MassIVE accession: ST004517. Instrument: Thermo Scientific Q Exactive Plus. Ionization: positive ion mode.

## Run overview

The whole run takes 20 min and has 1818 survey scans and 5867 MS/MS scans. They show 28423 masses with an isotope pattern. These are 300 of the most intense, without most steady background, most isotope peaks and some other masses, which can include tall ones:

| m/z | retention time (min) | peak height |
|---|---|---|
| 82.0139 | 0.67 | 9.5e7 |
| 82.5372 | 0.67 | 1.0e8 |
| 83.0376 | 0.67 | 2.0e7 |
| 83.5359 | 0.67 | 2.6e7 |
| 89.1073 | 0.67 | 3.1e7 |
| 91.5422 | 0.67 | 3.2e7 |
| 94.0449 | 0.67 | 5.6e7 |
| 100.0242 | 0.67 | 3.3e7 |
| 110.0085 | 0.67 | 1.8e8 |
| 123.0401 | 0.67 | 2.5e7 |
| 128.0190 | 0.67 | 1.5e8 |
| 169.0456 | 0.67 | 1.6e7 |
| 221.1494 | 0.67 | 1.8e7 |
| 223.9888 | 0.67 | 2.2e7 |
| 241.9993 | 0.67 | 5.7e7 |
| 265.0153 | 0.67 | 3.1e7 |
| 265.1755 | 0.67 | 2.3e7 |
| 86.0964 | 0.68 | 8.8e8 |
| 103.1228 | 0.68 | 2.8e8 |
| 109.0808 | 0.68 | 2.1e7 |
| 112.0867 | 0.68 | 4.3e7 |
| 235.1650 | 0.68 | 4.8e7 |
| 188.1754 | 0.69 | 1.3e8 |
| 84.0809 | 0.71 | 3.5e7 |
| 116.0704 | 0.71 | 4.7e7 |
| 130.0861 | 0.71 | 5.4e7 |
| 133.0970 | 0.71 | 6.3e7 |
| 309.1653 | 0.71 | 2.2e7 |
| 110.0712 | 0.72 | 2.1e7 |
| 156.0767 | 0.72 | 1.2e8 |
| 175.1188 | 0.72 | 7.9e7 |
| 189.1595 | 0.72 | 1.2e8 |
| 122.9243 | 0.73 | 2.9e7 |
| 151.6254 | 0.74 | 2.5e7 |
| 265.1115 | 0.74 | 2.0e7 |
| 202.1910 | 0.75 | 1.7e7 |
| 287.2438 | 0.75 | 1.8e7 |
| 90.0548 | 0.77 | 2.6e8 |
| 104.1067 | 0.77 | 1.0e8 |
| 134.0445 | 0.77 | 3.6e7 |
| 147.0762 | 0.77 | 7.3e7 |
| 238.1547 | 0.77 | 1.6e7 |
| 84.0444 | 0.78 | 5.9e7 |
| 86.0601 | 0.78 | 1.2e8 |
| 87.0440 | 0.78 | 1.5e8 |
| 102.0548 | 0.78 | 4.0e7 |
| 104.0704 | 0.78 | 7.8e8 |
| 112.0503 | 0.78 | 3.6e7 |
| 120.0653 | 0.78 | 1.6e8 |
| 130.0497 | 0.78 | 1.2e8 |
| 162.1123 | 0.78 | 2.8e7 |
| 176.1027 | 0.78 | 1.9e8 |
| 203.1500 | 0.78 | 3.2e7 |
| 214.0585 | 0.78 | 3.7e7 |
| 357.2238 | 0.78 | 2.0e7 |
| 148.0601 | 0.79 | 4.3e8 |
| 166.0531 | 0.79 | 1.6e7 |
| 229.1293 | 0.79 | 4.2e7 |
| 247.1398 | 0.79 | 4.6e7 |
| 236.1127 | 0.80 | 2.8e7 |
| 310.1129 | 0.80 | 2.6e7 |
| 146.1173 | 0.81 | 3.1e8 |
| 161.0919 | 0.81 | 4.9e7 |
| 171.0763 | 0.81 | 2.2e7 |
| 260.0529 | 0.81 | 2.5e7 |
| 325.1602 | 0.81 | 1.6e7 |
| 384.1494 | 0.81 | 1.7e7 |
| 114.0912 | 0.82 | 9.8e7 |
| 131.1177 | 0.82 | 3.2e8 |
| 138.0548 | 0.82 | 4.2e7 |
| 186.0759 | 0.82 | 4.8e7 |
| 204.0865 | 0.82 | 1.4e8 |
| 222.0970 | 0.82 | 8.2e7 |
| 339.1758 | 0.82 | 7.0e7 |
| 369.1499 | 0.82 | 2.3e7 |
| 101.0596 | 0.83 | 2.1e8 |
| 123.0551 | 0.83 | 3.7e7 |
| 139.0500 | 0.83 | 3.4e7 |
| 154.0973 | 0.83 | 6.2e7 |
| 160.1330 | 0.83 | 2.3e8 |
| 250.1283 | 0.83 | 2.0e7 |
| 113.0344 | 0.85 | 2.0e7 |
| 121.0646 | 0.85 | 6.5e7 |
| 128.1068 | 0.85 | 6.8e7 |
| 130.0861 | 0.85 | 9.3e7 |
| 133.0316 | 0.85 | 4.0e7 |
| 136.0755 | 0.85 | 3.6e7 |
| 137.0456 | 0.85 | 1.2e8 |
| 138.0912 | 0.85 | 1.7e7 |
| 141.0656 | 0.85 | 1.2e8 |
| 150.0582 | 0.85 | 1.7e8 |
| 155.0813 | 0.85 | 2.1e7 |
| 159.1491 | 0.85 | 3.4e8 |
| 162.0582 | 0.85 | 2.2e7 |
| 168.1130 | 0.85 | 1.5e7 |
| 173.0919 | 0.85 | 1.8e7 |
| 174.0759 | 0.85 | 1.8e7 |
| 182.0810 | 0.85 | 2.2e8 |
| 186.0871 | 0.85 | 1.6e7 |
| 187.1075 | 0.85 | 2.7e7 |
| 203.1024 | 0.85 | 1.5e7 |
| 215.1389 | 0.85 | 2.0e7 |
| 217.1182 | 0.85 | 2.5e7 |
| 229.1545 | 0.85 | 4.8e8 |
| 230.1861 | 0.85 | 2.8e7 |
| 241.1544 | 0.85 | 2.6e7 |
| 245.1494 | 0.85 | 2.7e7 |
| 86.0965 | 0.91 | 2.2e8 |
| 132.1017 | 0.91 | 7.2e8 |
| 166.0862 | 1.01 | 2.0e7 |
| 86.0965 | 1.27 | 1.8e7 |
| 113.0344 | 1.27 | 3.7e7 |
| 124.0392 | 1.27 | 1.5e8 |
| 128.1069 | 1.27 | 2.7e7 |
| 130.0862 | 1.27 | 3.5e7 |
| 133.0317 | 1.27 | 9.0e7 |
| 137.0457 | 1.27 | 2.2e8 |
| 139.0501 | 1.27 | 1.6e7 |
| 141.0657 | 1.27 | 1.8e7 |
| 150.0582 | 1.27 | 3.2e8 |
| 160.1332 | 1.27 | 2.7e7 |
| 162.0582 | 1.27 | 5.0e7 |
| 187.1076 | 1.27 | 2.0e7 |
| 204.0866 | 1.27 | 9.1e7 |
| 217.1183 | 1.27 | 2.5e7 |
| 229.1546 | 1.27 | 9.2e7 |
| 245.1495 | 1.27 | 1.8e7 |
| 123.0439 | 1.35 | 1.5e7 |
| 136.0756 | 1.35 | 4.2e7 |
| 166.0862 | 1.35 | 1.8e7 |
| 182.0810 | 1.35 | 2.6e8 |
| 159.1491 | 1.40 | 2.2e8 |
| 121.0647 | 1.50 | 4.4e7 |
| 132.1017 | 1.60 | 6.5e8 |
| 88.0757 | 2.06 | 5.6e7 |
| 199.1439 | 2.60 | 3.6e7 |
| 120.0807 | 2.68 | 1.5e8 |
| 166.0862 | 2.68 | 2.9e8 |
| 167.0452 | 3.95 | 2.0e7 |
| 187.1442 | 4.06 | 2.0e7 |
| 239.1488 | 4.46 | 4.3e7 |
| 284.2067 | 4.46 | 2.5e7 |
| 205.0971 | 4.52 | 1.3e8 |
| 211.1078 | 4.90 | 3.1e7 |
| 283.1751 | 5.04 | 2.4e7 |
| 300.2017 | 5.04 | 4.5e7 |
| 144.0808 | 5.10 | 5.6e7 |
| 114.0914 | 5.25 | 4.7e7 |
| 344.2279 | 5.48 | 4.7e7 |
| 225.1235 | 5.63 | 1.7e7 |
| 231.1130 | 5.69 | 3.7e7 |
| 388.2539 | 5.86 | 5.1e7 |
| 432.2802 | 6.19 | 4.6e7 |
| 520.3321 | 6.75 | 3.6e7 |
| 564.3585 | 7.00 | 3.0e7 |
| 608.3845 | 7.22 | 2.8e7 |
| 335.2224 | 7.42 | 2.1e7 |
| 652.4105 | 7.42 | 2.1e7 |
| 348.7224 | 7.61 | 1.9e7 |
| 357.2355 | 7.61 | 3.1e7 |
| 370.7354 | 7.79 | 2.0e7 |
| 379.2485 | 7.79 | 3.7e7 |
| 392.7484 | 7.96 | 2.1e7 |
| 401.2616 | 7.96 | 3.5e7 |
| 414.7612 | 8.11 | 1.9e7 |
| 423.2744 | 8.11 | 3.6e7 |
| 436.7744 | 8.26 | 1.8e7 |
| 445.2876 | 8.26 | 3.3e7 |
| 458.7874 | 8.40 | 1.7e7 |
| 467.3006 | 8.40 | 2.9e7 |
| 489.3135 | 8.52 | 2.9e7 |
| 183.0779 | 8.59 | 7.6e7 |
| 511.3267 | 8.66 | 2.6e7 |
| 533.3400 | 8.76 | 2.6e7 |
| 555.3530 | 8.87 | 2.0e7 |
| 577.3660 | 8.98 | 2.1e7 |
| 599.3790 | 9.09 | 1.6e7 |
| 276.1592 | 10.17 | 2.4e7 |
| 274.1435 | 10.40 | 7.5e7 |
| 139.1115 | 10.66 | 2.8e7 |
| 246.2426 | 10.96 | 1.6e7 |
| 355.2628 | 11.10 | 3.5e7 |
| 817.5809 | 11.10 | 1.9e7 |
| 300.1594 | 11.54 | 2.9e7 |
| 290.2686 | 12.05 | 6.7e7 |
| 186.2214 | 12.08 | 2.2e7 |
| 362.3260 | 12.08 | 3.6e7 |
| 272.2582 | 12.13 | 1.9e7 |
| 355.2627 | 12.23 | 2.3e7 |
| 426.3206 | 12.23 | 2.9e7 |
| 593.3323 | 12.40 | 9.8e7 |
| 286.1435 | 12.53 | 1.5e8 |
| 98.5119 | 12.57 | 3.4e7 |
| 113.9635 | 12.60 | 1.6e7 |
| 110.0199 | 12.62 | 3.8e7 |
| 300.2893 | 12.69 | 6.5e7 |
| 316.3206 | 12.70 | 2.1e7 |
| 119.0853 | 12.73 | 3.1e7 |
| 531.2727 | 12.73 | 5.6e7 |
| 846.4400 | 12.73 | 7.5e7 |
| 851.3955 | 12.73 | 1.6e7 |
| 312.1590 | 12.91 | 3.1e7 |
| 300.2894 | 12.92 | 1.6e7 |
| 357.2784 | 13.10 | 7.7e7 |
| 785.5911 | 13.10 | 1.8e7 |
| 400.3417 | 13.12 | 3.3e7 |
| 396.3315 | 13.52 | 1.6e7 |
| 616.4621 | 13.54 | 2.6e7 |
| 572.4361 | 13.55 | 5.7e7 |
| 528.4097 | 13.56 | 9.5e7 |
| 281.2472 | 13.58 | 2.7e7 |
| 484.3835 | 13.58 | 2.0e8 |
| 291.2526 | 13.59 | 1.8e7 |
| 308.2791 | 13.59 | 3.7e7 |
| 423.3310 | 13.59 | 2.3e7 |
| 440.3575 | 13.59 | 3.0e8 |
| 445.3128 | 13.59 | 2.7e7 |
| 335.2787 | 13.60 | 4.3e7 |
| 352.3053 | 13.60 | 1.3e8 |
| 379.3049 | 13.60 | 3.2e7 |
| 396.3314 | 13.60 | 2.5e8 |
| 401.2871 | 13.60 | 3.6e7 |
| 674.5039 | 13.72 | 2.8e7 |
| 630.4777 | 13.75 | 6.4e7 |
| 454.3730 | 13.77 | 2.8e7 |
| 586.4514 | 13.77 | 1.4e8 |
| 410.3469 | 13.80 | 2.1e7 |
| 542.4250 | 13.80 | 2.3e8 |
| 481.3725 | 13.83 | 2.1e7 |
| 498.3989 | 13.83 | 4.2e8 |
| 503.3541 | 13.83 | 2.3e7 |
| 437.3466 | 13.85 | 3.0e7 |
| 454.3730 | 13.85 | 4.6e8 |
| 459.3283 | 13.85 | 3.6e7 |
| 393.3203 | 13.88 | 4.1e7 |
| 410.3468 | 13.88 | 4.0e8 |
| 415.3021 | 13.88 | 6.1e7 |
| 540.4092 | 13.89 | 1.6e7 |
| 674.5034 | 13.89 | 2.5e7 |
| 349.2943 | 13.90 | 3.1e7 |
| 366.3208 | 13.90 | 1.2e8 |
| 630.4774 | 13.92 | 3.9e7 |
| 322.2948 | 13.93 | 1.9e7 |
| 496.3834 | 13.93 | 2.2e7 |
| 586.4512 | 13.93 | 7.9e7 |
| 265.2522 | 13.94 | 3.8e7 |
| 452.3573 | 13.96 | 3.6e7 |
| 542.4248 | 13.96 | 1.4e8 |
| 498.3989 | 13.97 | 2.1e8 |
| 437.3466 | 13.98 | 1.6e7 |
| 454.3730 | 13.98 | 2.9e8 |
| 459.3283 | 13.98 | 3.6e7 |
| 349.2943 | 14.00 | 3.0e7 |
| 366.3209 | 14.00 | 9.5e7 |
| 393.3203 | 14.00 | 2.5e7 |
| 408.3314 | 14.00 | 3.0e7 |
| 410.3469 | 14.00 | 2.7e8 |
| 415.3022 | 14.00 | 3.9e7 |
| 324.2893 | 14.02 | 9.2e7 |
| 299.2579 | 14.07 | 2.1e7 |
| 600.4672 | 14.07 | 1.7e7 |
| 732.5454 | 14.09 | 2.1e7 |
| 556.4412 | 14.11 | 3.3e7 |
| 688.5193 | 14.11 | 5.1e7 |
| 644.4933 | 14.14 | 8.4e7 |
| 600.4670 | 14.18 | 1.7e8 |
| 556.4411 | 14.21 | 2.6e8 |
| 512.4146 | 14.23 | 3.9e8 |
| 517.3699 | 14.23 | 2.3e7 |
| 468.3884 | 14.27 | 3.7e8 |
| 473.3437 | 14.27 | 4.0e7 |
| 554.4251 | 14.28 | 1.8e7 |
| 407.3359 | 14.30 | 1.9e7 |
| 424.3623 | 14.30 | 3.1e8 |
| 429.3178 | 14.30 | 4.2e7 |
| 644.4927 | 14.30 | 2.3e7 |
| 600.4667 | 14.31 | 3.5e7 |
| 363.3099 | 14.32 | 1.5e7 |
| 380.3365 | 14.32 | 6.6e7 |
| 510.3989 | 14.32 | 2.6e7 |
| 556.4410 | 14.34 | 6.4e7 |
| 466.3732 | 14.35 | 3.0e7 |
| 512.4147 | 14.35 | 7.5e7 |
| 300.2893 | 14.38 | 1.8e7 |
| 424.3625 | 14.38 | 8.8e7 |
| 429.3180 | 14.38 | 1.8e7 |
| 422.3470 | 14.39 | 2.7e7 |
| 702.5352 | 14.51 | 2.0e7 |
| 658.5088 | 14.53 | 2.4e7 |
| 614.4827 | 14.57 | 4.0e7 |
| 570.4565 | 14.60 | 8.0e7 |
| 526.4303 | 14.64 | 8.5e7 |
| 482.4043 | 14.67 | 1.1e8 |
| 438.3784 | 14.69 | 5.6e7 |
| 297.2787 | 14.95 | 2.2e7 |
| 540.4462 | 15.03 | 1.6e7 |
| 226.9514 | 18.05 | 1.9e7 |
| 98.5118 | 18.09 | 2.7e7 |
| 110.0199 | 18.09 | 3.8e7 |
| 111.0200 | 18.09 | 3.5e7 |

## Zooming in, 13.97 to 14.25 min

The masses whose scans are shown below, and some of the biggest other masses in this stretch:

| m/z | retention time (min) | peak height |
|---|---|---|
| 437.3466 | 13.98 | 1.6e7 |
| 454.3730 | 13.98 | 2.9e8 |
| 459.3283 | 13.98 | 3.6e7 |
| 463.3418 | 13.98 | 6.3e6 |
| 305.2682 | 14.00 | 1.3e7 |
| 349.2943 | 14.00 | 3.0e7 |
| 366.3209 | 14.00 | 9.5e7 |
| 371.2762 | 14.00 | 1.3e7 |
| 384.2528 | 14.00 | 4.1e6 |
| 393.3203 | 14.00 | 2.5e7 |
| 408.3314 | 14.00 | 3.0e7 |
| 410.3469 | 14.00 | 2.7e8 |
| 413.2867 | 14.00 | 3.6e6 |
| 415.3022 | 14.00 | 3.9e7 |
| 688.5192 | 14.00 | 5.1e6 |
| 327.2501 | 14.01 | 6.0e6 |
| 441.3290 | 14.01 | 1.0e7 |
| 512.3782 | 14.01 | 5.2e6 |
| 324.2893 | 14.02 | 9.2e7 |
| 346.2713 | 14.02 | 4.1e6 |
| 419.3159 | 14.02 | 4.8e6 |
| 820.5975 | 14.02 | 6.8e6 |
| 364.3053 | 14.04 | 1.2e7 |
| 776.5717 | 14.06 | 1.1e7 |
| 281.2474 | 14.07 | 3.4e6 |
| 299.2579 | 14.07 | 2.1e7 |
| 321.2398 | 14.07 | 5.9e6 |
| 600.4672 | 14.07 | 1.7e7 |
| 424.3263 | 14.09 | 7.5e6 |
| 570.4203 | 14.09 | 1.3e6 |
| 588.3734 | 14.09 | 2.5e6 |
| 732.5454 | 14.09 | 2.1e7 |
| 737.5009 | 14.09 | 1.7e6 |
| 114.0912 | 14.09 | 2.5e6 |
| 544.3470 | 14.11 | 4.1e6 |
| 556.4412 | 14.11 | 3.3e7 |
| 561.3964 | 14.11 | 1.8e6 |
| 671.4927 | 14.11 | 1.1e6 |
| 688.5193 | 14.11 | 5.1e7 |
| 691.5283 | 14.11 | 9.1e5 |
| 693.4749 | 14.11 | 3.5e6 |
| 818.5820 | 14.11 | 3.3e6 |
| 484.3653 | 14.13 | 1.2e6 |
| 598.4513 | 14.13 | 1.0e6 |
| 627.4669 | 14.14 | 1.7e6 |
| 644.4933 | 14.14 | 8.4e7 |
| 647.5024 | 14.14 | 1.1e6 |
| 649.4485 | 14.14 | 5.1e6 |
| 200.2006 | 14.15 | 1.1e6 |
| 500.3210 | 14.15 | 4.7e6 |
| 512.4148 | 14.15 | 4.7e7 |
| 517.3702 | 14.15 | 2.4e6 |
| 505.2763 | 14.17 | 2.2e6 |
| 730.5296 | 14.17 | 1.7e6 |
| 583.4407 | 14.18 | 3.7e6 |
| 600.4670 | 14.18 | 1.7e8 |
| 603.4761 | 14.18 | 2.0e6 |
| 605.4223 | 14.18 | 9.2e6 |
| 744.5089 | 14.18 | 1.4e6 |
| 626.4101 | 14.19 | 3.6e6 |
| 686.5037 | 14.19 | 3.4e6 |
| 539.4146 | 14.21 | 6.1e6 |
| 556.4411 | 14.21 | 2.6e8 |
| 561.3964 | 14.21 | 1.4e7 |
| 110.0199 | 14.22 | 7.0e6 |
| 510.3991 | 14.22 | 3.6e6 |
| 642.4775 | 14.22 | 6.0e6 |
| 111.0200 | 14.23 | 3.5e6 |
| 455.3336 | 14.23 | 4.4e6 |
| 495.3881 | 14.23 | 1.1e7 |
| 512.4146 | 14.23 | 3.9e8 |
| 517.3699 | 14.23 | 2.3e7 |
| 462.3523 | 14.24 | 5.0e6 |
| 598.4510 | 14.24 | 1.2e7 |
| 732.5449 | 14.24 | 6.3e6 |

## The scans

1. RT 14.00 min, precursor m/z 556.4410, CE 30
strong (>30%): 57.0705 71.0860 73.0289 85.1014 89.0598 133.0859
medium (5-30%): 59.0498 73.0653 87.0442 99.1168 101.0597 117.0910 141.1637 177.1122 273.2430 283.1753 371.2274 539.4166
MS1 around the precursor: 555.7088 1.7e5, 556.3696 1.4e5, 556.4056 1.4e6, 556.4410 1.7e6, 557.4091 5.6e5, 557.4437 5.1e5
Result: C28H62NO9+; most likely C28H58O9 as [M+NH4]+. No structure assigned. Likely class: Organooxygen compounds.
Structure candidates for C28H58O9 [M+NH4]+, most likely first: CCCCCCCCCCOCC(C)OCC(C)OCCOCCOCCOCCOCCOCCO (0.43); Octaethylene glycol monododecyl ether, CCCCCCCCCCCCOCCOCCOCCOCCOCCOCCOCCOCCO (0.05); something else (0.52)
Assigned peaks: 539.4166 = C28H59O9+; 371.2274 = C16H35O9+; 283.1753 = C12H27O7+; 273.2430 = C16H33O3+; 177.1122 = C8H17O4+; 141.1637 = C10H21+; 133.0859 = C6H13O3+; 117.0910 = C6H13O2+; 101.0597 = C5H9O2+; 99.1168 = C7H15+; 89.0598 = C4H9O2+; 87.0442 = C4H7O2+; 85.1014 = C6H13+; 73.0653 = C4H9O+; 73.0289 = C3H5O2+; 71.0860 = C5H11+; 59.0498 = C3H7O+; 57.0705 = C4H9+

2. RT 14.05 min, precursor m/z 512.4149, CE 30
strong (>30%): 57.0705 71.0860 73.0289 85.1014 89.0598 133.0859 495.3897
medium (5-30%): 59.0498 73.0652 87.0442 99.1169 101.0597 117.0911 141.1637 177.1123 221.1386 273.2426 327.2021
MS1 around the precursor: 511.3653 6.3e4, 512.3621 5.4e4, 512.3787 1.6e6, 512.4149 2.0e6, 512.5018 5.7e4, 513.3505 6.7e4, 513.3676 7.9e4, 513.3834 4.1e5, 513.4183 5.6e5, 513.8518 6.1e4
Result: Tentatively Dodecylheptaglycol, CCCCCCCCCCCCOCCOCCOCCOCCOCCOCCOCCO or a related isomer (C26H54O8, [M+NH4]+). Likely class: Organooxygen compounds.
Assigned peaks: 495.3897 = C26H55O8+; 327.2021 = C14H31O8+; 273.2426 = C16H33O3+; 221.1386 = C10H21O5+; 177.1123 = C8H17O4+; 141.1637 = C10H21+; 133.0859 = C6H13O3+; 117.0911 = C6H13O2+; 101.0597 = C5H9O2+; 99.1169 = C7H15+; 89.0598 = C4H9O2+; 87.0442 = C4H7O2+; 85.1014 = C6H13+; 73.0652 = C4H9O+; 73.0289 = C3H5O2+; 71.0860 = C5H11+; 59.0498 = C3H7O+; 57.0705 = C4H9+

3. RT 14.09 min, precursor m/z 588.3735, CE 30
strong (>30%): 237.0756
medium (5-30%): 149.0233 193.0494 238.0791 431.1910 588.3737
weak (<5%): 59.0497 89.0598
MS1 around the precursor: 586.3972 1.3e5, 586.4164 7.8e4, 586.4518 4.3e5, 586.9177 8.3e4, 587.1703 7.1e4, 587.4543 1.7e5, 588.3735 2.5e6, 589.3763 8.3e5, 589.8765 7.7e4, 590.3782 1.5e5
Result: Unknown.

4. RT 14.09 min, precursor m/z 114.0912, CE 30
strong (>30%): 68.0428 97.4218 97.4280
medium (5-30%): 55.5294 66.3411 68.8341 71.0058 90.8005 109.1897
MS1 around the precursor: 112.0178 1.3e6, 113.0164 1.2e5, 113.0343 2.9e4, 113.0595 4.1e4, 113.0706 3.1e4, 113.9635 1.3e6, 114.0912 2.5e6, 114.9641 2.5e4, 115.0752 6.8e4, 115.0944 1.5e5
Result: Ion formula probably C6H12NO+. A better scan would help confirm this. Much of the strong signal is not assigned to this ion.

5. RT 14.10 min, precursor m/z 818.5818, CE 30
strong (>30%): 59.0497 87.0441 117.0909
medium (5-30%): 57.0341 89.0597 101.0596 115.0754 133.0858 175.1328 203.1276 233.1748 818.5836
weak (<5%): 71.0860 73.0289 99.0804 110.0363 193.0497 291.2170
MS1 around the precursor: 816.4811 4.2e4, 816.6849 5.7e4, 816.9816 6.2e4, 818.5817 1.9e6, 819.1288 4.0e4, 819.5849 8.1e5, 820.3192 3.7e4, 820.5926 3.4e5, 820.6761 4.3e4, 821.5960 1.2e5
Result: Ion formula probably C40H84NO15+. The call may need more than this one scan.
Structure candidates for C40H80O15 [M+NH4]+, most likely first: CCCCCCCCCCCCCC(=O)OCCOCCOCCOCCOCCOCCOCCOCCOCCOCCOCCOCCOCCO (0.48); something else (0.52)
Assigned peaks: 818.5836 = precursor; 233.1748 = C12H25O4+; 203.1276 = C10H19O4+; 175.1328 = C9H19O3+; 133.0858 = C6H13O3+; 117.0909 = C6H13O2+; 115.0754 = C6H11O2+; 101.0596 = C5H9O2+; 99.0804 = C6H11O+; 89.0597 = C4H9O2+; 87.0441 = C4H7O2+; 59.0497 = C3H7O+; 57.0341 = C3H5O+

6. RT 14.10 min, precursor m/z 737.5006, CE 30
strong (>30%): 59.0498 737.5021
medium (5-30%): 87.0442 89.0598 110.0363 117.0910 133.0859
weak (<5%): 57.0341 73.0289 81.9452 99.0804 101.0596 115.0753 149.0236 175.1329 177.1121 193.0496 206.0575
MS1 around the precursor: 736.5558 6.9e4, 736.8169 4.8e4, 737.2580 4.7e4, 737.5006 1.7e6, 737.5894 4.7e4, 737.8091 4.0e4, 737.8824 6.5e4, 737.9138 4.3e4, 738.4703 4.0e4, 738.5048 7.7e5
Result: Ion formula probably C36H74NaO13+. Another ion of the same compound would help confirm this.
Assigned peaks: 737.5021 = precursor; 193.0496 = C10H9O4+; 177.1121 = C8H17O4+; 175.1329 = C9H19O3+; 149.0236 = C8H5O3+; 133.0859 = C6H13O3+; 117.0910 = C6H13O2+; 115.0753 = C6H11O2+; 110.0363 = C6H6O2+•; 101.0596 = C5H9O2+; 99.0804 = C6H11O+; 89.0598 = C4H9O2+; 87.0442 = C4H7O2+; 73.0289 = C3H5O2+; 59.0498 = C3H7O+; 57.0341 = C3H5O+

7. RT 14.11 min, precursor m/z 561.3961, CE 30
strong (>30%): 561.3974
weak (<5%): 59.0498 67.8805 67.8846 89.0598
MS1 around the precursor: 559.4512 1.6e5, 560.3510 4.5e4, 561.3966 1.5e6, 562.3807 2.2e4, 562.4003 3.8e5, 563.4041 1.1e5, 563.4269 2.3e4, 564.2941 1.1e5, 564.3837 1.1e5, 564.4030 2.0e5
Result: Elutes with scan 1, and together they fit one molecule, C28H58O9, as [M+NH4]+ there and [M+Na]+ here. So this ion is probably C28H58NaO9+.
Assigned peaks: 561.3974 = precursor; 89.0598 = C4H9O2+; 59.0498 = C3H7O+

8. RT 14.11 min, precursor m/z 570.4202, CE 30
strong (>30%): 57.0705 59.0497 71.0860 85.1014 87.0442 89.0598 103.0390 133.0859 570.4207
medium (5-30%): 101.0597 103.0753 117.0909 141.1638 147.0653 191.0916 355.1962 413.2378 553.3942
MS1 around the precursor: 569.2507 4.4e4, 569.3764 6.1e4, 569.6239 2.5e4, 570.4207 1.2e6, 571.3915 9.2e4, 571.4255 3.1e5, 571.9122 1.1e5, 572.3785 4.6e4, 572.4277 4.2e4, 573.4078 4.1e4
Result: C28H60NO10+; most likely C28H56O10 as [M+NH4]+. No structure assigned. Likely class: Carboxylic acids and derivatives.
Assigned peaks: 570.4207 = precursor; 553.3942 = C28H57O10+; 413.2378 = C18H37O10+; 355.1962 = C15H31O9+; 191.0916 = C8H15O5+; 147.0653 = C6H11O4+; 141.1638 = C10H21+; 133.0859 = C6H13O3+; 117.0909 = C6H13O2+; 103.0753 = C5H11O2+; 103.0390 = C4H7O3+; 101.0597 = C5H9O2+; 89.0598 = C4H9O2+; 87.0442 = C4H7O2+; 85.1014 = C6H13+; 71.0860 = C5H11+; 59.0497 = C3H7O+; 57.0705 = C4H9+

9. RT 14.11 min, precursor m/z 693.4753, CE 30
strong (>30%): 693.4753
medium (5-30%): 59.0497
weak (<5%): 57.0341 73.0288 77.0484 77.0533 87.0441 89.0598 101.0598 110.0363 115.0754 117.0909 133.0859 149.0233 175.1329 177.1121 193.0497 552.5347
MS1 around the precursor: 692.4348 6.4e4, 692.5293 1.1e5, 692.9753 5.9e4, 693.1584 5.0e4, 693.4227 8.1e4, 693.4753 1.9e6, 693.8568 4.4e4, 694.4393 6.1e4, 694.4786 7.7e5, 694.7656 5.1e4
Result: C34H70NaO12+; most likely C34H70O12 as [M+Na]+. No structure assigned. Another ion of the same compound would help confirm this.
Assigned peaks: 693.4753 = precursor; 193.0497 = C10H9O4+; 177.1121 = C8H17O4+; 175.1329 = C9H19O3+; 149.0233 = C8H5O3+; 133.0859 = C6H13O3+; 117.0909 = C6H13O2+; 115.0754 = C6H11O2+; 110.0363 = C6H6O2+•; 101.0598 = C5H9O2+; 89.0598 = C4H9O2+; 87.0441 = C4H7O2+; 73.0288 = C3H5O2+; 59.0497 = C3H7O+; 57.0341 = C3H5O+

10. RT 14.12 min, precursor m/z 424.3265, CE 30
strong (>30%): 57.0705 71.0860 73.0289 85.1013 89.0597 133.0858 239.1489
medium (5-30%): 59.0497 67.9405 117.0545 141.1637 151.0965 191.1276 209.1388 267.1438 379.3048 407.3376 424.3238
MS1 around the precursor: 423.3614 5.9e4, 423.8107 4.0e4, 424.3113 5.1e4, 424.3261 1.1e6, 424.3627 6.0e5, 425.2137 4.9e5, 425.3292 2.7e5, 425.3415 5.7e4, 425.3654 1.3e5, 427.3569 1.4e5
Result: C21H46NO7+; most likely C21H42O7 as [M+NH4]+. No structure assigned. Likely class: Carboxylic acids and derivatives.
Structure candidates for C21H42O7 [M+NH4]+, most likely first: CCCCCCCCCCOCCOCCOCCOCCOCCOC=O (in silico) (0.17); something else (0.83)
Assigned peaks: 424.3238 = precursor; 379.3048 = C20H43O6+; 267.1438 = C11H23O7+; 239.1489 = C10H23O6+; 209.1388 = C9H21O5+; 191.1276 = C9H19O4+; 151.0965 = C6H15O4+; 141.1637 = C10H21+; 133.0858 = C6H13O3+; 117.0545 = C5H9O3+; 89.0597 = C4H9O2+; 85.1013 = C6H13+; 73.0289 = C3H5O2+; 71.0860 = C5H11+; 59.0497 = C3H7O+; 57.0705 = C4H9+

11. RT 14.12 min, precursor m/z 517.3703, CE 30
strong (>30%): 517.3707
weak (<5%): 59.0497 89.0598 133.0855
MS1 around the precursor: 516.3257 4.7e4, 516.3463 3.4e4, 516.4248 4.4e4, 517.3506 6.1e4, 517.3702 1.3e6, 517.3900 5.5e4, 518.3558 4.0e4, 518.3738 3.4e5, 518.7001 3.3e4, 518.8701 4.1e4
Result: Comes out with scan 2, and together they fit one molecule, C26H54O8, as [M+NH4]+ there and [M+Na]+ here. So this ion is probably C26H54NaO8+.
Assigned peaks: 517.3707 = precursor; 133.0855 = C6H13O3+; 89.0598 = C4H9O2+; 59.0497 = C3H7O+

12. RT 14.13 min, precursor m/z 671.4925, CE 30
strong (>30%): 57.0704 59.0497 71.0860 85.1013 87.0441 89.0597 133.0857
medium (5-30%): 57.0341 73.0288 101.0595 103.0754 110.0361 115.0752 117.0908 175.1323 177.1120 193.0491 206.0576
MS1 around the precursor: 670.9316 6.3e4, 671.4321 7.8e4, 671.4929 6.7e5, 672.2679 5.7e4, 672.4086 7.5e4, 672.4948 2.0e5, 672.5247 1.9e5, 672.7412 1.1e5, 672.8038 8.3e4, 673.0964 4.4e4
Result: Elutes with scan 9, and together they fit one molecule, C34H70O12, as [M+Na]+ there and [M+H]+ here. The ion is then C34H71O12+.
Structure candidates for C34H70O12 [M+H]+, most likely first: CCCCCCCCCCOCC(C)OCC(C)OCCOCCOCCOCCOCCOCCOCCOCCOCCO (in silico) (0.11); CCCCCCCCCCCCOCCOCCOCCOCCOCCOCCOCCOCCOCCOCCOCCO (0.06); something else (0.83)
Assigned peaks: 193.0491 = C10H9O4+; 177.1120 = C8H17O4+; 175.1323 = C9H19O3+; 133.0857 = C6H13O3+; 117.0908 = C6H13O2+; 115.0752 = C6H11O2+; 110.0361 = C6H6O2+•; 103.0754 = C5H11O2+; 101.0595 = C5H9O2+; 89.0597 = C4H9O2+; 87.0441 = C4H7O2+; 85.1013 = C6H13+; 73.0288 = C3H5O2+; 71.0860 = C5H11+; 59.0497 = C3H7O+; 57.0704 = C4H9+; 57.0341 = C3H5O+

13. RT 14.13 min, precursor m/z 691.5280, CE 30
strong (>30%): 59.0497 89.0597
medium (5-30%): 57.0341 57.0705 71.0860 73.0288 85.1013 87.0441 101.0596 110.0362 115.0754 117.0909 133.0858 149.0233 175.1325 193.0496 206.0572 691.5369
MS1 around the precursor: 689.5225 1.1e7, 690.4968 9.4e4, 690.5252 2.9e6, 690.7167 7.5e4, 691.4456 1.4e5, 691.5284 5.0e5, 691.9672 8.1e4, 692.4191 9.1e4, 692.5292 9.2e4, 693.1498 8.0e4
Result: Fragments with one fitting formula: 133.0858 C6H13O3+, 117.0909 C6H13O2+, 115.0754 C6H11O2+, 101.0596 C5H9O2+, 89.0597 C4H9O2+, 87.0441 C4H7O2+, 85.1013 C6H13+, 73.0288 C3H5O2+, 71.0860 C5H11+, 59.0497 C3H7O+, 57.0705 C4H9+, 57.0341 C3H5O+. Candidate ion formulas, none certain: C38H76O8P+, score 0.48. The spectrum may be mixed.

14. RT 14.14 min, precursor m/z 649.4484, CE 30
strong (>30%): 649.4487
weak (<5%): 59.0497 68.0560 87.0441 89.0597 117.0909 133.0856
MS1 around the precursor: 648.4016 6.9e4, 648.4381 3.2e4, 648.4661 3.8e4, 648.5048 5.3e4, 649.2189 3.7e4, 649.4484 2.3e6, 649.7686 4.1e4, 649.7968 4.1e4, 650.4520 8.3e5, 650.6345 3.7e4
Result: C32H66NaO11+; most likely C32H66O11 as [M+Na]+. No structure assigned. Another ion of the same compound would help confirm this.
Assigned peaks: 649.4487 = precursor; 133.0856 = C6H13O3+; 117.0909 = C6H13O2+; 89.0597 = C4H9O2+; 87.0441 = C4H7O2+; 59.0497 = C3H7O+

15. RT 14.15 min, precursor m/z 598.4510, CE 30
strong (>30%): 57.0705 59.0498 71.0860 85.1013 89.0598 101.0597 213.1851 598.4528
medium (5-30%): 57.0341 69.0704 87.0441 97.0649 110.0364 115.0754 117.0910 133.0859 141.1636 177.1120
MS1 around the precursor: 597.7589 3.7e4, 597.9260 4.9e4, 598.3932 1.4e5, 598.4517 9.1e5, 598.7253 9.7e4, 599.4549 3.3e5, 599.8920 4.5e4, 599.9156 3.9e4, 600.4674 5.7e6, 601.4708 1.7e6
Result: C30H64NO10+; most likely C30H60O10 as [M+NH4]+. No structure assigned.
Assigned peaks: 598.4528 = precursor; 213.1851 = C13H25O2+; 177.1120 = C8H17O4+; 141.1636 = C10H21+; 133.0859 = C6H13O3+; 117.0910 = C6H13O2+; 115.0754 = C6H11O2+; 101.0597 = C5H9O2+; 97.0649 = C6H9O+; 89.0598 = C4H9O2+; 87.0441 = C4H7O2+; 85.1013 = C6H13+; 71.0860 = C5H11+; 69.0704 = C5H9+; 59.0498 = C3H7O+; 57.0705 = C4H9+; 57.0341 = C3H5O+

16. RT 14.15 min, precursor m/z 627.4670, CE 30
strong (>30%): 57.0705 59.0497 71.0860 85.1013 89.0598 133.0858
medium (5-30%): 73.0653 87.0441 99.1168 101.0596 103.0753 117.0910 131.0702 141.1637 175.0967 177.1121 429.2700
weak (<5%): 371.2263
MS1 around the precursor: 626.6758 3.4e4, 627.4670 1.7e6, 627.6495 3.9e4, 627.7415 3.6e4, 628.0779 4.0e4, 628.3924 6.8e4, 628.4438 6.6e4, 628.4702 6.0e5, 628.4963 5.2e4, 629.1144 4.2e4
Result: Comes out with scan 14, and together they fit one molecule, C32H66O11, as [M+Na]+ there and [M+H]+ here. That would make the ion C32H67O11+.
Structure candidates for C32H66O11 [M+H]+, most likely first: CCCCCCCCCCCCOCCOCCOCCOCCOCCOCCOCCOCCOCCOCCO (0.50); CC(C)CC(C)CC(CC(C)C)OCCOCCOCCOCCOCCOCCOCCOCCOCCOCCO (0.05); something else (0.45)
Assigned peaks: 429.2700 = C19H41O10+; 371.2263 = C16H35O9+; 177.1121 = C8H17O4+; 175.0967 = C8H15O4+; 141.1637 = C10H21+; 133.0858 = C6H13O3+; 131.0702 = C6H11O3+; 117.0910 = C6H13O2+; 103.0753 = C5H11O2+; 101.0596 = C5H9O2+; 99.1168 = C7H15+; 89.0598 = C4H9O2+; 87.0441 = C4H7O2+; 85.1013 = C6H13+; 73.0653 = C4H9O+; 71.0860 = C5H11+; 59.0497 = C3H7O+; 57.0705 = C4H9+

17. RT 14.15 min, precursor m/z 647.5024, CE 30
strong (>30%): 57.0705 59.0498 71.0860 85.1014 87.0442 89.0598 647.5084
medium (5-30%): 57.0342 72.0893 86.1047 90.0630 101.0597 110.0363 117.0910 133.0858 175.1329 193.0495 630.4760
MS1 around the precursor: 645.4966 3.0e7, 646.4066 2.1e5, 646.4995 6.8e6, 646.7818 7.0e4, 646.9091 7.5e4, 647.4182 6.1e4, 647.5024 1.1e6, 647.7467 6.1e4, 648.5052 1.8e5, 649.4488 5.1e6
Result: Fragments with one fitting formula: 133.0858 C6H13O3+, 117.0910 C6H13O2+, 101.0597 C5H9O2+, 89.0598 C4H9O2+, 87.0442 C4H7O2+, 85.1014 C6H13+, 71.0860 C5H11+, 59.0498 C3H7O+, 57.0705 C4H9+, 57.0342 C3H5O+.

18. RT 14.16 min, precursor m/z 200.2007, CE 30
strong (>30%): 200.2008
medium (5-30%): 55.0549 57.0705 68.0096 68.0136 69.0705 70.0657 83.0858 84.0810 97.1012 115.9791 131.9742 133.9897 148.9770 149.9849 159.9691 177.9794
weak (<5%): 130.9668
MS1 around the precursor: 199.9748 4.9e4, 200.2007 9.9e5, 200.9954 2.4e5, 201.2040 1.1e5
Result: Ion formula probably C12H26NO+.

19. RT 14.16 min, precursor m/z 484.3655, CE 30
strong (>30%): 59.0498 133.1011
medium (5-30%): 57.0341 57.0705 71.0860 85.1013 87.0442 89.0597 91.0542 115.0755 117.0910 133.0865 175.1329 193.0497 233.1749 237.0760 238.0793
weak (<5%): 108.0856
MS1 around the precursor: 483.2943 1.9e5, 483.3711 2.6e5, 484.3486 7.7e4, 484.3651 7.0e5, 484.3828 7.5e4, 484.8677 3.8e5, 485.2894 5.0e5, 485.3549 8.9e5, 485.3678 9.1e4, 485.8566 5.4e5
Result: Fragments with one fitting formula: 133.1011 C10H13+, 133.0865 C6H13O3+, 117.0910 C6H13O2+, 115.0755 C6H11O2+, 91.0542 C7H7+, 89.0597 C4H9O2+, 87.0442 C4H7O2+, 85.1013 C6H13+, 71.0860 C5H11+, 59.0498 C3H7O+, 57.0705 C4H9+, 57.0341 C3H5O+.

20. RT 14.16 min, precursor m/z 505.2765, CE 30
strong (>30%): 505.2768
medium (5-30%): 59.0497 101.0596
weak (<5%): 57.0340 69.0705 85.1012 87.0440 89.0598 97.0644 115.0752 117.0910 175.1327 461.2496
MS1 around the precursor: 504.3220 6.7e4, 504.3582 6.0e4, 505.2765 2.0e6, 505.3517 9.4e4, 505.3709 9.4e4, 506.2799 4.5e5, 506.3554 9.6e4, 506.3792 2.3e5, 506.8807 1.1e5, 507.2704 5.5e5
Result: Candidate ion formulas, none certain: C21H46O11P+, score 0.55; C23H41N2O10+, score 0.25; C26H42NaO8+, score 0.14. If right, neutral C21H45O11P, [M+H]+. Under C21H46O11P+: peaks explained: 461.2496 C19H42O10P+, 175.1327 C9H19O3+, 117.0910 C6H13O2+, 115.0752 C6H11O2+, 101.0596 C5H9O2+, 97.0644 C6H9O+, 89.0598 C4H9O2+, 87.0440 C4H7O2+, 85.1012 C6H13+, 69.0705 C5H9+, 59.0497 C3H7O+, 57.0340 C3H5O+.

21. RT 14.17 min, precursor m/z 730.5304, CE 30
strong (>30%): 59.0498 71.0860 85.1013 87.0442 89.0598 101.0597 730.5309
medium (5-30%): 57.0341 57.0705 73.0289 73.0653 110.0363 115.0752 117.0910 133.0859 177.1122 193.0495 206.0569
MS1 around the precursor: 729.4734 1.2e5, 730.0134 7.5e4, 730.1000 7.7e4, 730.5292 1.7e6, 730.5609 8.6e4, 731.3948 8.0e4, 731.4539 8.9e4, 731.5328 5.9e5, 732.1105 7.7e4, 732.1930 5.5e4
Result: C36H76NO13+; most likely C36H72O13 as [M+NH4]+. No structure assigned.
Structure candidates for C36H72O13 [M+NH4]+, most likely first: CC(O)COC(C)COC(C)COC(C)COC(C)COC(C)COC(C)COC(C)COC(C)COC(C)COC(C)COCC1CO1 (in silico) (0.11); CC(CO)OCC(C)OCC(C)OCC(C)OCC(C)OCC(C)OCC(C)OCC(C)OCC(C)OCC(C)OCC(C)OCC1CO1 (in silico) (0.03); something else (0.86)
Assigned peaks: 730.5309 = precursor; 193.0495 = C10H9O4+; 177.1122 = C8H17O4+; 133.0859 = C6H13O3+; 117.0910 = C6H13O2+; 115.0752 = C6H11O2+; 110.0363 = C6H6O2+•; 101.0597 = C5H9O2+; 89.0598 = C4H9O2+; 87.0442 = C4H7O2+; 85.1013 = C6H13+; 73.0653 = C4H9O+; 73.0289 = C3H5O2+; 71.0860 = C5H11+; 59.0498 = C3H7O+; 57.0705 = C4H9+; 57.0341 = C3H5O+

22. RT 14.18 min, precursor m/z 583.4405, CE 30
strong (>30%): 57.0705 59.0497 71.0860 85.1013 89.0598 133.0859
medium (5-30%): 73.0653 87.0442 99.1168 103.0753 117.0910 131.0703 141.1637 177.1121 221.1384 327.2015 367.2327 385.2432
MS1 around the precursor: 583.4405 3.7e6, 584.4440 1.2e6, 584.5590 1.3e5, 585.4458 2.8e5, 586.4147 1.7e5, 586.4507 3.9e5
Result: Likely Polidocanol, CCCCCCCCCCCCOCCOCCOCCOCCOCCOCCOCCOCCOCCO or a close isomer (C30H62O10, [M+H]+). Likely class: Organooxygen compounds.
Assigned peaks: 385.2432 = C17H37O9+; 367.2327 = C17H35O8+; 327.2015 = C14H31O8+; 221.1384 = C10H21O5+; 177.1121 = C8H17O4+; 141.1637 = C10H21+; 133.0859 = C6H13O3+; 131.0703 = C6H11O3+; 117.0910 = C6H13O2+; 103.0753 = C5H11O2+; 99.1168 = C7H15+; 89.0598 = C4H9O2+; 87.0442 = C4H7O2+; 85.1013 = C6H13+; 73.0653 = C4H9O+; 71.0860 = C5H11+; 59.0497 = C3H7O+; 57.0705 = C4H9+

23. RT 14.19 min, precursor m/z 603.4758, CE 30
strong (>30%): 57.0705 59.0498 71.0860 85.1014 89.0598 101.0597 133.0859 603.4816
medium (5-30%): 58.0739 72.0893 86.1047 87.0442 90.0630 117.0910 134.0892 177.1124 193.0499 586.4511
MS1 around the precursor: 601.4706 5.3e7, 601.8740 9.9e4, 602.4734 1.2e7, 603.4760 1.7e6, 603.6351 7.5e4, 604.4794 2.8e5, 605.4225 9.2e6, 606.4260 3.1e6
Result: Ion formula probably C29H67N2O10+. Another ion of the same compound would help confirm this.
Assigned peaks: 603.4816 = precursor; 193.0499 = C10H9O4+; 177.1124 = C8H17O4+; 133.0859 = C6H13O3+; 117.0910 = C6H13O2+; 101.0597 = C5H9O2+; 89.0598 = C4H9O2+; 87.0442 = C4H7O2+; 85.1014 = C6H13+; 71.0860 = C5H11+; 59.0498 = C3H7O+; 57.0705 = C4H9+

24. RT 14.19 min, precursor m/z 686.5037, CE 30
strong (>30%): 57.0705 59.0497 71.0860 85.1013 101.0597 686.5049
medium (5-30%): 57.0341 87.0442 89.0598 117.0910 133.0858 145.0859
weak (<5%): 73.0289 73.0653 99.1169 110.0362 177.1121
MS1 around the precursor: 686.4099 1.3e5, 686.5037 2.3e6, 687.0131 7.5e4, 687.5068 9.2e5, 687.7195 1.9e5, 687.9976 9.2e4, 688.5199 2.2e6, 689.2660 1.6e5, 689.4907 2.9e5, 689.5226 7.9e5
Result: Ion formula probably C34H72NO12+.
Assigned peaks: 686.5049 = precursor; 177.1121 = C8H17O4+; 145.0859 = C7H13O3+; 133.0858 = C6H13O3+; 117.0910 = C6H13O2+; 101.0597 = C5H9O2+; 89.0598 = C4H9O2+; 87.0442 = C4H7O2+; 85.1013 = C6H13+; 73.0653 = C4H9O+; 71.0860 = C5H11+; 59.0497 = C3H7O+; 57.0705 = C4H9+; 57.0341 = C3H5O+

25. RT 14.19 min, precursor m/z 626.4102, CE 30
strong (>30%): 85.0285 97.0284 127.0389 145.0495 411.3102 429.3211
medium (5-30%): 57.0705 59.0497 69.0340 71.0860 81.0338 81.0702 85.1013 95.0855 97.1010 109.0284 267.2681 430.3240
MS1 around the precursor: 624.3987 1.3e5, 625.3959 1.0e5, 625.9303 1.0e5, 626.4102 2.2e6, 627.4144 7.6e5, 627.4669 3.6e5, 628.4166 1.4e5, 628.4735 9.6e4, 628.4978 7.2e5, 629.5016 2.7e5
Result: Tentatively CCCCCCCCCCCCCCCCCC(=O)OCC1OC(OC2OC(CO)C(O)C(O)C2O)C(O)C(O)C1O or a related isomer (C30H56O12, [M+NH4]+).
Assigned peaks: 429.3211 = C24H45O6+; 267.2681 = C18H35O+; 145.0495 = C6H9O4+; 127.0389 = C6H7O3+; 109.0284 = C6H5O2+; 97.1010 = C7H13+; 97.0284 = C5H5O2+; 95.0855 = C7H11+; 85.1013 = C6H13+; 85.0285 = C4H5O2+; 81.0702 = C6H9+; 81.0338 = C5H5O+; 71.0860 = C5H11+; 69.0340 = C4H5O+; 59.0497 = C3H7O+; 57.0705 = C4H9+

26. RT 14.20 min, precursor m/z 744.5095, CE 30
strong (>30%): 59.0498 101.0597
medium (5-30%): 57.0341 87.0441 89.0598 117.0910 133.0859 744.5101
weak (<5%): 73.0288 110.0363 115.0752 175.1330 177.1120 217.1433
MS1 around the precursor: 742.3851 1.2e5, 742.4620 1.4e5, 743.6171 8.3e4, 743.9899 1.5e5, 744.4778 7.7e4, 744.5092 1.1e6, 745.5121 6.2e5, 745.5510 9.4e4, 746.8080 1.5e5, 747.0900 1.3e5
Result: Candidate ion formulas, none certain: C36H74NO14+, score 0.55. If right, neutral C36H70O14, [M+NH4]+. Under C36H74NO14+: fragment formulas: 133.0859 C6H13O3+, 117.0910 C6H13O2+, 101.0597 C5H9O2+, 89.0598 C4H9O2+, 87.0441 C4H7O2+, 59.0498 C3H7O+, 57.0341 C3H5O+.

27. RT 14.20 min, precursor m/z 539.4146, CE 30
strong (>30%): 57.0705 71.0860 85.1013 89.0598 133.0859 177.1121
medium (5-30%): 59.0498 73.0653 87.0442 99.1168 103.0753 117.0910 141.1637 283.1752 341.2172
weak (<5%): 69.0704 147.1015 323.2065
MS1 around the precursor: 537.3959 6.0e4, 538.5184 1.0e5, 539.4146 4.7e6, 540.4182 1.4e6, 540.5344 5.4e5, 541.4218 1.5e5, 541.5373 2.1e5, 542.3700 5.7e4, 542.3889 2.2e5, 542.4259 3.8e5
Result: Tentatively Octaethylene glycol monododecyl ether, CCCCCCCCCCCCOCCOCCOCCOCCOCCOCCOCCOCCO or a related isomer (C28H58O9, [M+H]+). Likely class: Organooxygen compounds.
Assigned peaks: 341.2172 = C15H33O8+; 323.2065 = C15H31O7+; 283.1752 = C12H27O7+; 177.1121 = C8H17O4+; 147.1015 = C7H15O3+; 141.1637 = C10H21+; 133.0859 = C6H13O3+; 117.0910 = C6H13O2+; 103.0753 = C5H11O2+; 99.1168 = C7H15+; 89.0598 = C4H9O2+; 87.0442 = C4H7O2+; 85.1013 = C6H13+; 73.0653 = C4H9O+; 71.0860 = C5H11+; 59.0498 = C3H7O+; 57.0705 = C4H9+

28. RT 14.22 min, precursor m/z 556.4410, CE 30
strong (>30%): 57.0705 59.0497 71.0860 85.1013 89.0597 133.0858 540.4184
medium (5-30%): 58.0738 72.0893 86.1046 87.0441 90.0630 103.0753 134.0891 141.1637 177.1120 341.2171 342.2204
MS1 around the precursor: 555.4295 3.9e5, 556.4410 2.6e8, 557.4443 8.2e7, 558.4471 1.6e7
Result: Comes out with scan 27, and the two masses fit one molecule, C28H58O9, as [M+H]+ there and [M+NH4]+ here. So this ion is probably C28H62NO9+.
Structure candidates for C28H58O9 [M+NH4]+, most likely first: CCCCCCCCCCOCC(C)OCC(C)OCCOCCOCCOCCOCCOCCO (0.43); Octaethylene glycol monododecyl ether, CCCCCCCCCCCCOCCOCCOCCOCCOCCOCCOCCOCCO (0.05); something else (0.52)
Assigned peaks: 341.2171 = C15H33O8+; 177.1120 = C8H17O4+; 141.1637 = C10H21+; 133.0858 = C6H13O3+; 103.0753 = C5H11O2+; 89.0597 = C4H9O2+; 87.0441 = C4H7O2+; 85.1013 = C6H13+; 71.0860 = C5H11+; 59.0497 = C3H7O+; 57.0705 = C4H9+

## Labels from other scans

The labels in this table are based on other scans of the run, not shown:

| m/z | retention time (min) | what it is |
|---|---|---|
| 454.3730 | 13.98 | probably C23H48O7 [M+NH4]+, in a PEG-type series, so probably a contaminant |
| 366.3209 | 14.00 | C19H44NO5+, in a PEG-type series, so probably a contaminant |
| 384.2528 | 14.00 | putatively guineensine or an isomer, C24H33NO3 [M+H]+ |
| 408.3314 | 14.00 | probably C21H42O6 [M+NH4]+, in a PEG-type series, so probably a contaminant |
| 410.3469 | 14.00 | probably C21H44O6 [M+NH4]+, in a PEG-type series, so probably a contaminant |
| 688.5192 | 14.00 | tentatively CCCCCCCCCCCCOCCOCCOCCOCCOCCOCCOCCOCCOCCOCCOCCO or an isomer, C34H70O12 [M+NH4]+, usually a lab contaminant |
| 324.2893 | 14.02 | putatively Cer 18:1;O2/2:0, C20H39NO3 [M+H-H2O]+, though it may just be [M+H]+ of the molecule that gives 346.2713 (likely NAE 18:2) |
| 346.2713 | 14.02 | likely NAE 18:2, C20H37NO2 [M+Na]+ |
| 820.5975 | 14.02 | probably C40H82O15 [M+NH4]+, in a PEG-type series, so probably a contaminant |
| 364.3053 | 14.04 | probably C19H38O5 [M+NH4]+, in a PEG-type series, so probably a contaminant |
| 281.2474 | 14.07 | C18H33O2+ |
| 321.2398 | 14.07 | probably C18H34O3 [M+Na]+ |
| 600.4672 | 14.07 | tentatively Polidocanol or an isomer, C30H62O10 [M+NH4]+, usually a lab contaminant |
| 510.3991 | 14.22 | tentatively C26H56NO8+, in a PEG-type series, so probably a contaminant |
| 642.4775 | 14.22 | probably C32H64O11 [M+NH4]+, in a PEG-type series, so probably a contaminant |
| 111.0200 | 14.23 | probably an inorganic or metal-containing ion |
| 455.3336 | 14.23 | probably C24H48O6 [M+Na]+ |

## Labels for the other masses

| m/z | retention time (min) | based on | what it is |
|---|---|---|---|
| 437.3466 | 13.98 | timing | probably [M+H]+ of the molecule that gives 454.3730 (C23H48O7), in a PEG-type series, so probably a contaminant |
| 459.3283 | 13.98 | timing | probably [M+Na]+ of the molecule that gives 454.3730 (C23H48O7), in a PEG-type series, so probably a contaminant |
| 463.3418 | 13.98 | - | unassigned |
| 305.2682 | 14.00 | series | likely a PEG-type polymer or detergent, in a series 44.026 Da apart in neutral mass |
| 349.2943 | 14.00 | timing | probably [M+H]+ of the molecule that gives 366.3209 (C19H40O5), in a PEG-type series, so probably a contaminant |
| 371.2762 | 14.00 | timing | probably [M+Na]+ of the molecule that gives 366.3209 (C19H40O5), in a PEG-type series, so probably a contaminant |
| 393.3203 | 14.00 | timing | probably [M+H]+ of the molecule that gives 410.3469 (C21H44O6), in a PEG-type series, so probably a contaminant |
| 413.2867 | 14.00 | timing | probably [M+Na]+ of the molecule that gives 408.3314 (C21H42O6), in a PEG-type series, so probably a contaminant |
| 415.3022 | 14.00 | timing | probably [M+Na]+ of the molecule that gives 410.3469 (C21H44O6), in a PEG-type series, so probably a contaminant |
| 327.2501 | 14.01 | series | likely a PEG-type polymer or detergent, in a series 44.026 Da apart in neutral mass |
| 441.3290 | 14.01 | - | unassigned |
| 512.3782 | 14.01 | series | likely a PEG-type polymer or detergent, in a series 44.026 Da apart in neutral mass |
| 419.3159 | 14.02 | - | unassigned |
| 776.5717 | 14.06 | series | likely a PEG-type polymer or detergent, in a series 44.026 Da apart in neutral mass |
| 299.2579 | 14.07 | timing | probably [M+H]+ of the molecule that gives 321.2398 (C18H34O3) |
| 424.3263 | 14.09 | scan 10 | probably C21H42O7 [M+NH4]+ |
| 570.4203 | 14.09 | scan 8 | probably C28H56O10 [M+NH4]+ |
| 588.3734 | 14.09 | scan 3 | unassigned |
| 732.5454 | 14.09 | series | likely a PEG-type polymer or detergent, in a series 44.026 Da apart in neutral mass |
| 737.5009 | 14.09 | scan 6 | tentatively C36H74NaO13+ |
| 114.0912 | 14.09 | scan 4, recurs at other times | tentatively C6H12NO+ (the spectrum may be mixed) (perhaps background, or a peak's tail) |
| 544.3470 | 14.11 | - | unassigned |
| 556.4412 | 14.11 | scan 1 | probably C28H58O9 [M+NH4]+, in a PEG-type series, so probably a contaminant |
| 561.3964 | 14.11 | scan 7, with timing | probably [M+Na]+ of the molecule that gives 556.4412 (C28H58O9), in a PEG-type series, so probably a contaminant |
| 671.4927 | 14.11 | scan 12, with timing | probably [M+H]+ of the molecule that gives 693.4749 (C34H70O12), in a PEG-type series, so probably a contaminant |
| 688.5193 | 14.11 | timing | probably [M+NH4]+ of the molecule that gives 693.4749 (C34H70O12), in a PEG-type series, so probably a contaminant |
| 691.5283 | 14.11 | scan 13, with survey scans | probably an isotope peak of 688.5193 |
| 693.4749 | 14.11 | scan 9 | probably C34H70O12 [M+Na]+, in a PEG-type series, so probably a contaminant |
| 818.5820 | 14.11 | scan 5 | tentatively C40H84NO15+ |
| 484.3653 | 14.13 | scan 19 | unassigned |
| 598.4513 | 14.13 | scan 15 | probably C30H60O10 [M+NH4]+ |
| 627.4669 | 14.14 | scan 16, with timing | probably [M+H]+ of the molecule that gives 649.4485 (C32H66O11), in a PEG-type series, so probably a contaminant |
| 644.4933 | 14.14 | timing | probably [M+NH4]+ of the molecule that gives 649.4485 (C32H66O11), in a PEG-type series, so probably a contaminant |
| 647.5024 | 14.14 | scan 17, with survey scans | probably an isotope peak of 644.4933 |
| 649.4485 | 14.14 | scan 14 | probably C32H66O11 [M+Na]+, in a PEG-type series, so probably a contaminant |
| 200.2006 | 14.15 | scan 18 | tentatively C12H26NO+ |
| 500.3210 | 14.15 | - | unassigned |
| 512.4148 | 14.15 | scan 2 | tentatively Dodecylheptaglycol or an isomer, C26H54O8 [M+NH4]+, usually a lab contaminant |
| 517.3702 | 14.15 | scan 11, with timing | probably [M+Na]+ of the molecule that gives 512.4148 (tentatively Dodecylheptaglycol or an isomer), usually a lab contaminant |
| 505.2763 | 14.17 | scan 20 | unassigned |
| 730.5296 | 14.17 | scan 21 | probably C36H72O13 [M+NH4]+ |
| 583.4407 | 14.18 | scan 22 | likely Polidocanol or an isomer, C30H62O10 [M+H]+, usually a lab contaminant |
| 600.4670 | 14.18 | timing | probably [M+NH4]+ of the molecule that gives 583.4407 (likely Polidocanol or an isomer), usually a lab contaminant |
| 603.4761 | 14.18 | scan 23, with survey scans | probably an isotope peak of 600.4670, and not the ion that its scan alone suggests |
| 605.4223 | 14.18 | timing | probably [M+Na]+ of the molecule that gives 583.4407 (likely Polidocanol or an isomer), usually a lab contaminant |
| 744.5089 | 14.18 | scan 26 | unassigned |
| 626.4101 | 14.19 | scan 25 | tentatively CCCCCCCCCCCCCCCCCC(=O)OCC1OC(OC2OC(CO)C(O)C(O)C2O)C(O)C(O)C1O or an isomer, C30H56O12 [M+NH4]+ |
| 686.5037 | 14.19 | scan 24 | tentatively C34H72NO12+, in a PEG-type series, so probably a contaminant |
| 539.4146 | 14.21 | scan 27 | tentatively Octaethylene glycol monododecyl ether or an isomer, C28H58O9 [M+H]+, usually a lab contaminant |
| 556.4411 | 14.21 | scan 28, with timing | probably [M+NH4]+ of the molecule that gives 539.4146 (tentatively Octaethylene glycol monododecyl ether or an isomer), usually a lab contaminant |
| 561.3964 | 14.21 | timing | probably [M+Na]+ of the molecule that gives 539.4146 (tentatively Octaethylene glycol monododecyl ether or an isomer), usually a lab contaminant |
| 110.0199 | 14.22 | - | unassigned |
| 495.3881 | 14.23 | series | likely a PEG-type polymer or detergent, in a series 44.026 Da apart in neutral mass |
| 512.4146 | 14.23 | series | likely a PEG-type polymer or detergent, in a series 44.026 Da apart in neutral mass |
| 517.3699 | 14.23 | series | likely a PEG-type polymer or detergent, in a series 44.026 Da apart in neutral mass |
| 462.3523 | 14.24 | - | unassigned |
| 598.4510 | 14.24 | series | likely a PEG-type polymer or detergent, in a series 44.026 Da apart in neutral mass |
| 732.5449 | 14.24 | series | likely a PEG-type polymer or detergent, in a series 44.026 Da apart in neutral mass |

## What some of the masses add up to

- At 13.98 min, 3 masses probably come from one molecule, C23H48O7, in a PEG-type series, so probably a contaminant: 454.3730 [M+NH4]+, 437.3466 [M+H]+ and 459.3283 [M+Na]+.
- At 14.00 min, 3 masses probably come from one molecule, C21H44O6, in a PEG-type series, so probably a contaminant: 410.3469 [M+NH4]+, 393.3203 [M+H]+ and 415.3022 [M+Na]+.
- At 14.00 min, 2 masses probably come from one molecule, C21H42O6, in a PEG-type series, so probably a contaminant: 408.3314 [M+NH4]+ and 413.2867 [M+Na]+.
- At 14.00 min, 3 masses probably come from one molecule, C19H40O5, in a PEG-type series, so probably a contaminant: 366.3209 [M+NH4]+, 349.2943 [M+H]+ and 371.2762 [M+Na]+.
- At 14.07 min, 2 masses probably come from one molecule, C18H34O3: 321.2398 [M+Na]+ and 299.2579 [M+H]+.
- At 14.11 min, 2 masses probably come from one molecule, C28H58O9, in a PEG-type series, so probably a contaminant: 556.4412 [M+NH4]+ and 561.3964 [M+Na]+.
- At 14.11 min, 3 masses probably come from one molecule, C34H70O12, in a PEG-type series, so probably a contaminant: 693.4749 [M+Na]+, 671.4927 [M+H]+ and 688.5193 [M+NH4]+.
- At 14.14 min, 3 masses probably come from one molecule, C32H66O11, in a PEG-type series, so probably a contaminant: 649.4485 [M+Na]+, 627.4669 [M+H]+ and 644.4933 [M+NH4]+.
- At 14.15 min, 2 masses probably come from one molecule, tentatively Dodecylheptaglycol or an isomer (C26H54O8), usually a lab contaminant: 512.4148 [M+NH4]+ and 517.3702 [M+Na]+.
- At 14.18 min, 3 masses probably come from one molecule, likely Polidocanol or an isomer (C30H62O10), usually a lab contaminant: 583.4407 [M+H]+, 605.4223 [M+Na]+ and 600.4670 [M+NH4]+.
- At 14.21 min, 3 masses probably come from one molecule, tentatively Octaethylene glycol monododecyl ether or an isomer (C28H58O9), usually a lab contaminant: 539.4146 [M+H]+, 561.3964 [M+Na]+ and 556.4411 [M+NH4]+.